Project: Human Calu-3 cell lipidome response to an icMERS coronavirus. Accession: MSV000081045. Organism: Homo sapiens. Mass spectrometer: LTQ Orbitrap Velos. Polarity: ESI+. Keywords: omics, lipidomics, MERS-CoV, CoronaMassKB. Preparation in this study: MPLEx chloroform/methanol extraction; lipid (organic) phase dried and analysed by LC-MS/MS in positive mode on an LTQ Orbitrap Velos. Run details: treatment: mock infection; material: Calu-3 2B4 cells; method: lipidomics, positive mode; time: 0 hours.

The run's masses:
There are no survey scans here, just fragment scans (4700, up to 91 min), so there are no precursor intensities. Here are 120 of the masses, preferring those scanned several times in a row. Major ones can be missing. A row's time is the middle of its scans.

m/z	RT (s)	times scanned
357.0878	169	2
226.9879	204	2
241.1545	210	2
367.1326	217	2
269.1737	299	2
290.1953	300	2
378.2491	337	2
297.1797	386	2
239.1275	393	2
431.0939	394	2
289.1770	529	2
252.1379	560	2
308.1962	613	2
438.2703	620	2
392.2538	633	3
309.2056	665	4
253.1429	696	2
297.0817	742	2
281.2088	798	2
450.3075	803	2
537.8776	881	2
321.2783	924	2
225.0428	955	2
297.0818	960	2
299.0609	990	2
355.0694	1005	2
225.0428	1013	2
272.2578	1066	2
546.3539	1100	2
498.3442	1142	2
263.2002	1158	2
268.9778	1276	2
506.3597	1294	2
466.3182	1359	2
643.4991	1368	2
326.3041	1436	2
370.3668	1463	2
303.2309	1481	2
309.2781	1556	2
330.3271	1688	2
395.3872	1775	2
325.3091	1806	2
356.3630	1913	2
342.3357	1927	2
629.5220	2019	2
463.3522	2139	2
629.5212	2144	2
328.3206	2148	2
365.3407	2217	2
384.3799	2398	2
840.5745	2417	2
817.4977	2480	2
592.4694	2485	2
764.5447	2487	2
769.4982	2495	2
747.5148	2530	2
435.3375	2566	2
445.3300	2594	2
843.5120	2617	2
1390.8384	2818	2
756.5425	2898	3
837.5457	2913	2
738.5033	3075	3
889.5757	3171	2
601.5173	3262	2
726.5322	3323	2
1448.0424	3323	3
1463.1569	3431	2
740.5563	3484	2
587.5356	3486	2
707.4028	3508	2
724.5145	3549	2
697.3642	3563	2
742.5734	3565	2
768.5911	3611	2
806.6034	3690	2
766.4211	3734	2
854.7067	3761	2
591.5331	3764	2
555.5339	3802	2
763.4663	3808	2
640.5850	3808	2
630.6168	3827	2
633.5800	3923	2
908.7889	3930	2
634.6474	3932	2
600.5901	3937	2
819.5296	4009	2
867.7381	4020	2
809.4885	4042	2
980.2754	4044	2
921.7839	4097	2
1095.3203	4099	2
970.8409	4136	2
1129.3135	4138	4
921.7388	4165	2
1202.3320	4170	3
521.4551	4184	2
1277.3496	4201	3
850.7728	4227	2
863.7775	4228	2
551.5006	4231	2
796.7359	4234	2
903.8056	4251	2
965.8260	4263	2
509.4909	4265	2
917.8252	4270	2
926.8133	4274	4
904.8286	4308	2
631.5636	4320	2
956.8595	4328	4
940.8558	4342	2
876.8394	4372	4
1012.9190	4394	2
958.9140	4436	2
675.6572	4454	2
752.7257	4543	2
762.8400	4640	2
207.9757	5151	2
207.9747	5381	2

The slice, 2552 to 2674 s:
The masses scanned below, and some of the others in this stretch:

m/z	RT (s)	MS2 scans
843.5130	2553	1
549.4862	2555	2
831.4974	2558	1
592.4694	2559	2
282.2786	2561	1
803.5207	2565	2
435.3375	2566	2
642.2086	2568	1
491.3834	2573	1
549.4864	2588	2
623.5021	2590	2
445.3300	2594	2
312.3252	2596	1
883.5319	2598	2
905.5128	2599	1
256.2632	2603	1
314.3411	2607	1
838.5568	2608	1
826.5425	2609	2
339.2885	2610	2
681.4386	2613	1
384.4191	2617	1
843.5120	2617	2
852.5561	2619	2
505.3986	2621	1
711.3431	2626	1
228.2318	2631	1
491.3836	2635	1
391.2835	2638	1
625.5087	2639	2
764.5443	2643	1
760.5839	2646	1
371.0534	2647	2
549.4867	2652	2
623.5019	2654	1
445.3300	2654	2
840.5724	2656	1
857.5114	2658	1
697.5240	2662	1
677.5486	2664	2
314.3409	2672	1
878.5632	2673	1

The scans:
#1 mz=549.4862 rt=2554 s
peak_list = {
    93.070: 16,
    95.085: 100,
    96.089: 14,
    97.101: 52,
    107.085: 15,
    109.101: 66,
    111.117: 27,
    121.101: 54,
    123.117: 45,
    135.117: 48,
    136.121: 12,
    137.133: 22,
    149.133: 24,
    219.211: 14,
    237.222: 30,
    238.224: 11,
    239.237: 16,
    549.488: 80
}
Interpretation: Likely formula C35H66O5 ([M+H-H2O]+, ion C35H65O4+). Class: Glycerolipids.
Fragment ions: 549.488 precursor; 239.237 C16H31O+; 237.222 C16H29O+; 219.211 C16H27+; 149.133 C11H17+; 137.133 C10H17+; 135.117 C10H15+; 123.117 C9H15+; 121.101 C9H13+; 111.117 C8H15+; 109.101 C8H13+; 107.085 C8H11+; 97.101 C7H13+; 95.085 C7H11+; 93.070 C7H9+

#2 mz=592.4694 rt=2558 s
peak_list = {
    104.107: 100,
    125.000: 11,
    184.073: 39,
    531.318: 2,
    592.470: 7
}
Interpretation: [M+H]+ of LPC O-24:1, C32H66NO6P.
Fragment ions: 592.470 precursor; 184.073 C5H15NO4P+; 125.000 C2H6O4P+; 104.107 C5H14NO+

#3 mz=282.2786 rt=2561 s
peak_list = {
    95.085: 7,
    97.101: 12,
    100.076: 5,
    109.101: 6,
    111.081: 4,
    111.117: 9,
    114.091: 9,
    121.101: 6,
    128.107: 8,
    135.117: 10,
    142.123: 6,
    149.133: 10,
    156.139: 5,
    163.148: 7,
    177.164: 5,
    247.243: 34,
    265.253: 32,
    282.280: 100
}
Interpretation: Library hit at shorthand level: FA 18:1 amide | C18H35NO | [M+H]+. Belongs to fatty acid amide.
Fragment ions: 282.280 precursor; 265.253 C18H33O+ (loss of NH3); 247.243 C18H31+ (loss of H2O + NH3); 156.139 C9H18NO+; 149.133 C11H17+; 142.123 C8H16NO+; 135.117 C10H15+; 128.107 C7H14NO+; 121.101 C9H13+; 114.091 C6H12NO+; 111.117 C8H15+; 111.081 C7H11O+; 109.101 C8H13+; 100.076 C5H10NO+; 97.101 C7H13+; 95.085 C7H11+

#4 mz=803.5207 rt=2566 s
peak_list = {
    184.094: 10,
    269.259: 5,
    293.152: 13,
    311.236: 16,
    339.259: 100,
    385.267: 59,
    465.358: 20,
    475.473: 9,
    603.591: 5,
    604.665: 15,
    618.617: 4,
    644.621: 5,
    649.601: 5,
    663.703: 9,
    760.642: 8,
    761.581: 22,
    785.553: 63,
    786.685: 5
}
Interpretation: Ion formula probably C46H76O9P+. Some main peaks are unassigned, so the spectrum may be mixed.

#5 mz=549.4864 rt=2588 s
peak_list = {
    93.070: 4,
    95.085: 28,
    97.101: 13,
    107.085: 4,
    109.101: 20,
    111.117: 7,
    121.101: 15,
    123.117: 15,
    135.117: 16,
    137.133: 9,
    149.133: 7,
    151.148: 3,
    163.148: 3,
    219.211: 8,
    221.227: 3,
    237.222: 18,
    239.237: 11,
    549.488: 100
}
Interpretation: Likely formula C35H66O5 ([M+H-H2O]+, ion C35H65O4+). Class: Glycerolipids.
Fragment ions: 549.488 precursor; 239.237 C16H31O+; 237.222 C16H29O+; 221.227 C16H29+; 219.211 C16H27+; 163.148 C12H19+; 151.148 C11H19+; 149.133 C11H17+; 137.133 C10H17+; 135.117 C10H15+; 123.117 C9H15+; 121.101 C9H13+; 111.117 C8H15+; 109.101 C8H13+; 107.085 C8H11+; 97.101 C7H13+; 95.085 C7H11+; 93.070 C7H9+

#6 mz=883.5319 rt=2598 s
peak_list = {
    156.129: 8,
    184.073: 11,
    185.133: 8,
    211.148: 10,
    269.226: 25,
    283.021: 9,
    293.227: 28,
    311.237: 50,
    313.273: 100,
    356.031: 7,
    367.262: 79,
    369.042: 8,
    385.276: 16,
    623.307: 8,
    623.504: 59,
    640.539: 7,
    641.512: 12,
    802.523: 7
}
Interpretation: [M+H]+ of PI 38:6, C47H79O13P.
Fragment ions: 313.273 C19H37O3+; 311.237 C22H31O+; 293.227 C22H29+; 283.021 C8H12O9P+; 269.226 C20H29+; 211.148 C16H19+; 185.133 C14H17+

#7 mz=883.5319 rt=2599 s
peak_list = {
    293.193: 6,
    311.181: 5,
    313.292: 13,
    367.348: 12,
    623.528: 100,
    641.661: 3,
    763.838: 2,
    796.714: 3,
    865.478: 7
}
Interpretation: Likely the lipid PI 38:6 (C47H79O13P, [M+H]+). This scan alone may not settle the call.
Fragment ions: 623.528 C38H71O6+

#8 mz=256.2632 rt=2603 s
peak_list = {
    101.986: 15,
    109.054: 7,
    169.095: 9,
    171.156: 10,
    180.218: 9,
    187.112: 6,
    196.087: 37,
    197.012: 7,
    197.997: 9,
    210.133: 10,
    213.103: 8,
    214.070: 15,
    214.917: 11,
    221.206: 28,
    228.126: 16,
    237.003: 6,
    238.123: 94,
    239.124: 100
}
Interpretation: Ion formula probably C16H34NO+. This scan alone may not settle the call. Some main peaks are unassigned, so the spectrum may be mixed.

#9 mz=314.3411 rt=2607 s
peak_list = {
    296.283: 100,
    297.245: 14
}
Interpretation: Ion formula probably C20H44NO+. This scan alone may not settle the call.

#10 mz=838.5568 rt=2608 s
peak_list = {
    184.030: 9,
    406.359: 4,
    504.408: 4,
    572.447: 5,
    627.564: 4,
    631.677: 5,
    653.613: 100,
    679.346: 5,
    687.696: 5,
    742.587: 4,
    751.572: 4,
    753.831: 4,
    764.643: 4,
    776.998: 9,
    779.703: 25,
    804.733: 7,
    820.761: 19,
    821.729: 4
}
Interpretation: Ion formula probably C46H81NO10P+.
Fragment ions: 653.613 C44H79NO2+•

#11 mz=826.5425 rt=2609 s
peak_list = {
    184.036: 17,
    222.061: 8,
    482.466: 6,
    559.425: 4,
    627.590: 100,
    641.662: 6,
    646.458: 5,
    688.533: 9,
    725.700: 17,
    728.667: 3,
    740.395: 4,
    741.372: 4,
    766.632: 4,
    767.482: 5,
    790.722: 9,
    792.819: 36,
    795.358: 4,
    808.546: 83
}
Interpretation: Ion formula probably C41H81NO13P+. Another ion of the same compound would help confirm this.

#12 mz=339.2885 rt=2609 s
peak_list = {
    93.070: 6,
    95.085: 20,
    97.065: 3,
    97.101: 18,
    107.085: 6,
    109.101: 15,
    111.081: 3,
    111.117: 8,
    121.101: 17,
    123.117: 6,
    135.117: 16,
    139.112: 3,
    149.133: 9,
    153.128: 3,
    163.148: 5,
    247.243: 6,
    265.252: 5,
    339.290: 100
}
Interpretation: Ion formula C21H39O3+; adduct and structure open.
Fragment ions: 339.290 precursor; 265.252 C18H33O+ (loss of C3H6O2); 247.243 C18H31+ (loss of C3H8O3); 163.148 C12H19+; 153.128 C10H17O+; 149.133 C11H17+; 139.112 C9H15O+; 135.117 C10H15+; 123.117 C9H15+; 121.101 C9H13+; 111.117 C8H15+; 111.081 C7H11O+; 109.101 C8H13+; 107.085 C8H11+; 97.101 C7H13+; 97.065 C6H9O+; 95.085 C7H11+; 93.070 C7H9+

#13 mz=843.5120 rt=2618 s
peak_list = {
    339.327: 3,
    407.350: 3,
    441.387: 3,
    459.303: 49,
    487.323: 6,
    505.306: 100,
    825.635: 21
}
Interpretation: Likely formula C46H77O10P ([M+Na]+, ion C46H77NaO10P+). Class: Glycerophospholipids. This scan alone may not settle the call.

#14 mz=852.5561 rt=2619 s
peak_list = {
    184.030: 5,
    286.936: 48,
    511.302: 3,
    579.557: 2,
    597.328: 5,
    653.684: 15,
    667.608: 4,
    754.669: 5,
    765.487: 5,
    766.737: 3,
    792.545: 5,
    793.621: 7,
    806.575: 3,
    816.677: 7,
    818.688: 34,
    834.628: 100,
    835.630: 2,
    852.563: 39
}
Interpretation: Ion formula probably C43H83NO13P+. Another ion of the same compound would help confirm this. Some main peaks are unassigned, so the spectrum may be mixed.

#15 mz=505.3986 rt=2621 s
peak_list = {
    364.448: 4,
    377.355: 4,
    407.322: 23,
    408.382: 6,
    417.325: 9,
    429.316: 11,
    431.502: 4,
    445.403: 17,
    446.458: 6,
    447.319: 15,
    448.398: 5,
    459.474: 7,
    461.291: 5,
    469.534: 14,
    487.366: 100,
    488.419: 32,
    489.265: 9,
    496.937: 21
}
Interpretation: Ion formula probably C30H53N2O4+.

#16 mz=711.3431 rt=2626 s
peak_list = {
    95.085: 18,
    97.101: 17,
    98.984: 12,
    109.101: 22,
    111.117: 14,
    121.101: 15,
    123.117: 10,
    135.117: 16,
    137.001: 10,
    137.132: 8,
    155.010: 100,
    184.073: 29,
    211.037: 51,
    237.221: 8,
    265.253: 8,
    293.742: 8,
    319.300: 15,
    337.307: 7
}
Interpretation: Low-mass fragments fit 137.132 C10H17+, 135.117 C10H15+, 123.117 C9H15+, 121.101 C9H13+, 111.117 C8H15+, 109.101 C8H13+, 97.101 C7H13+, 95.085 C7H11+.

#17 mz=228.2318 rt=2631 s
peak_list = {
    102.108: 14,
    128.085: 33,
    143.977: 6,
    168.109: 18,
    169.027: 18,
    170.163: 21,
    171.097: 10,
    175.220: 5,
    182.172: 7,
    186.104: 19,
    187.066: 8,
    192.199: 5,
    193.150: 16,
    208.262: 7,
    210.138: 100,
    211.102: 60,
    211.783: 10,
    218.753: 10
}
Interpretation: Ion formula probably C14H30NO+. Some main peaks are unassigned, so the spectrum may be mixed.

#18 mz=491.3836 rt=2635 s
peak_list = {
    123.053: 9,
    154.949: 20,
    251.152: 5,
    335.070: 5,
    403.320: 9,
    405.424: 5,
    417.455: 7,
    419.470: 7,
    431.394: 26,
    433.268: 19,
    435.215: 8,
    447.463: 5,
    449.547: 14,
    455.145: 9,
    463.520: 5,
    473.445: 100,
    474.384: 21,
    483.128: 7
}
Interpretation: Ion formula probably C29H51N2O4+. This scan alone may not settle the call. Some main peaks are unassigned, so the spectrum may be mixed.

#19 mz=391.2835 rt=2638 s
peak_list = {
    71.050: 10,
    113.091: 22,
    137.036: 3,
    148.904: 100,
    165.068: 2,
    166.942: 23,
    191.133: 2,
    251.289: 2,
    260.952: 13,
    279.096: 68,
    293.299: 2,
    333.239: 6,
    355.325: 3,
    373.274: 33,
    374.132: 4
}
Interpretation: Ion formula probably C24H39O4+. Some main peaks are unassigned, so the spectrum may be mixed.

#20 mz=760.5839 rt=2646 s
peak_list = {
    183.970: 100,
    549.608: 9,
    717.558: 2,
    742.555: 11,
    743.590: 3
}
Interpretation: Ion formula probably C42H83NO8P+. This scan alone may not settle the call. Some main peaks are unassigned, so the spectrum may be mixed.

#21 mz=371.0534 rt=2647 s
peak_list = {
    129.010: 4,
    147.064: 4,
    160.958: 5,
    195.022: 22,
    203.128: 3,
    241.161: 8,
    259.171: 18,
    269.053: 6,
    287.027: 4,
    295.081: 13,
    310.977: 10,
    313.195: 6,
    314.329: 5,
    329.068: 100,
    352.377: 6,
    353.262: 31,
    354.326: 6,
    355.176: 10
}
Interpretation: Likely metal adduct ion. This scan alone may not settle the call.

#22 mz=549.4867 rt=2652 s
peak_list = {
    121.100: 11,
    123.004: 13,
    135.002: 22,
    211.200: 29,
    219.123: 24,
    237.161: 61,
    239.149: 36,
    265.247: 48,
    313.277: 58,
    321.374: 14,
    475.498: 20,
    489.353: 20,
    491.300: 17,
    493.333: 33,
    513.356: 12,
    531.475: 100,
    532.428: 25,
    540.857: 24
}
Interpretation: Ion formula probably C35H65O4+.

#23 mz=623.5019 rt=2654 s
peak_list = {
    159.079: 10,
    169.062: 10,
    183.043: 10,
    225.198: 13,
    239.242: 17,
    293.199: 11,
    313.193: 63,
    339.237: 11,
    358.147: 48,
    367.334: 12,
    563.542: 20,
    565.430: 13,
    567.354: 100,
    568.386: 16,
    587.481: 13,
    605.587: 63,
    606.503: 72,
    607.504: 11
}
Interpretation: Ion formula C41H67O4+; adduct and structure open. This scan alone may not settle the call.

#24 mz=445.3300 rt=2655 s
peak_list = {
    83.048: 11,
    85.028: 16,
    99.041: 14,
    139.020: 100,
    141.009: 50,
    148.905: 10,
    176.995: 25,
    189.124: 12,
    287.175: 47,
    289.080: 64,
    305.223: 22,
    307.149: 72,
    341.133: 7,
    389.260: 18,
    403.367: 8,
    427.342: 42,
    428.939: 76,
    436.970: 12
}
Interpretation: Ion formula probably C28H45O4+. This scan alone may not settle the call. Some main peaks are unassigned, so the spectrum may be mixed.

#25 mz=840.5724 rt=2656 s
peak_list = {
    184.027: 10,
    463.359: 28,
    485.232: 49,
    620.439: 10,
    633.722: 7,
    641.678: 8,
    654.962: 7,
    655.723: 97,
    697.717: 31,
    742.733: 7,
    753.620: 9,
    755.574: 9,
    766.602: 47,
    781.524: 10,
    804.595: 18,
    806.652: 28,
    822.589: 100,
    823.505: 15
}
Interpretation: Ion formula probably C46H83NO10P+. Some main peaks are unassigned, so the spectrum may be mixed.

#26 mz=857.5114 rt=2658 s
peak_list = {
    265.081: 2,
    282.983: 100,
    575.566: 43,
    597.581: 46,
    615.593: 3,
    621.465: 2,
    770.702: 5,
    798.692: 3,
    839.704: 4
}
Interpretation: Ion formula probably C43H79NaO13P+. Class: Glycerophospholipids. This scan alone may not settle the call.
Fragment ions: 597.581 C38H77O4+; 282.983 C5H9NaO10P+

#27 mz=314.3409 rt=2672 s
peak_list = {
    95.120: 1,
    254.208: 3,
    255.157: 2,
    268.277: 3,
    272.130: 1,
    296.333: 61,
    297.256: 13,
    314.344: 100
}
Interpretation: Ion formula C20H44NO+; adduct and structure open.
Possible structures for C20H43NO [M+H]+ (probability): Paecilaminol, CCC(C)CC(C)CCCCCCCCCCC(O)C(C)N: 0.13; other: 0.87
Fragment ions: 314.344 precursor; 296.333 C20H42N+ (loss of H2O)

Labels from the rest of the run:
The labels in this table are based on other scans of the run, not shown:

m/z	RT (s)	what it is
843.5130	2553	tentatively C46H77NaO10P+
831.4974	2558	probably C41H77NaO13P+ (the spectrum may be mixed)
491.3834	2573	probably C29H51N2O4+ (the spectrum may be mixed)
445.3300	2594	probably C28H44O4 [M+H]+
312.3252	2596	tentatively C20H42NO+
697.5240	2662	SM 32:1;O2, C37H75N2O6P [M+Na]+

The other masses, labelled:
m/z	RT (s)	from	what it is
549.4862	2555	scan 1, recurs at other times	probably C35H66O5 [M+H-H2O]+ (perhaps background, or a peak's tail)
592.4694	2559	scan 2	LPC O-24:1, C32H66NO6P [M+H]+
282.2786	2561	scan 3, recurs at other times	putatively FA 18:1 amide, C18H35NO [M+H]+, usually a lab contaminant (perhaps background, or a peak's tail)
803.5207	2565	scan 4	tentatively C46H76O9P+ (the spectrum may be mixed)
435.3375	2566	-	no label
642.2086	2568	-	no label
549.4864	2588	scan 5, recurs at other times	probably C35H66O5 [M+H-H2O]+ (perhaps background, or a peak's tail)
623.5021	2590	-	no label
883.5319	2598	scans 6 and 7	PI 38:6, C47H79O13P [M+H]+
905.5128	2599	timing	probably [M+Na]+ of the molecule that gives 883.5319 (PI 38:6)
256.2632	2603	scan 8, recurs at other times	tentatively C16H34NO+ (the spectrum may be mixed) (perhaps background, or a peak's tail)
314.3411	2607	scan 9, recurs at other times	tentatively C20H44NO+ (perhaps background, or a peak's tail)
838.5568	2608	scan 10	tentatively C46H81NO10P+
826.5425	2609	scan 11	tentatively C41H81NO13P+
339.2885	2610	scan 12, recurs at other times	C21H39O3+ (perhaps background, or a peak's tail)
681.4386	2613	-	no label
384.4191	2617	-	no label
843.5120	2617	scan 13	probably C46H77O10P [M+Na]+
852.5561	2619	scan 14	tentatively C43H83NO13P+ (the spectrum may be mixed)
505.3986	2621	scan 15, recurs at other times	tentatively C30H53N2O4+ (perhaps background, or a peak's tail)
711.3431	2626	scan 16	no label
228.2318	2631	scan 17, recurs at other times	tentatively C14H30NO+ (the spectrum may be mixed) (perhaps background, or a peak's tail)
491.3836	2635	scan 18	tentatively C29H51N2O4+ (the spectrum may be mixed)
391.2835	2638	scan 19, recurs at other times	tentatively C24H39O4+ (the spectrum may be mixed) (perhaps background, or a peak's tail)
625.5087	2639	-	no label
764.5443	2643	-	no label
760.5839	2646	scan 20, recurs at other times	tentatively C42H83NO8P+ (the spectrum may be mixed) (perhaps background, or a peak's tail)
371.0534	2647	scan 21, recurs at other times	probably a metal adduct ion (perhaps background, or a peak's tail)
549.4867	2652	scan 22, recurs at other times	tentatively C35H65O4+ (perhaps background, or a peak's tail)
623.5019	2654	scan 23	probably C41H67O4+
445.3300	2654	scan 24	tentatively C28H45O4+ (the spectrum may be mixed)
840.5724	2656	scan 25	tentatively C46H83NO10P+ (the spectrum may be mixed)
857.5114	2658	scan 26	tentatively C43H79NaO13P+
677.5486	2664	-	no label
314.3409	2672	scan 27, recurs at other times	C20H44NO+ (perhaps background, or a peak's tail)
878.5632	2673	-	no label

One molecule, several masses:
- At 2598 s, 2 masses probably come from one molecule, PI 38:6 (C47H79O13P): 883.5319 [M+H]+ and 905.5128 [M+Na]+.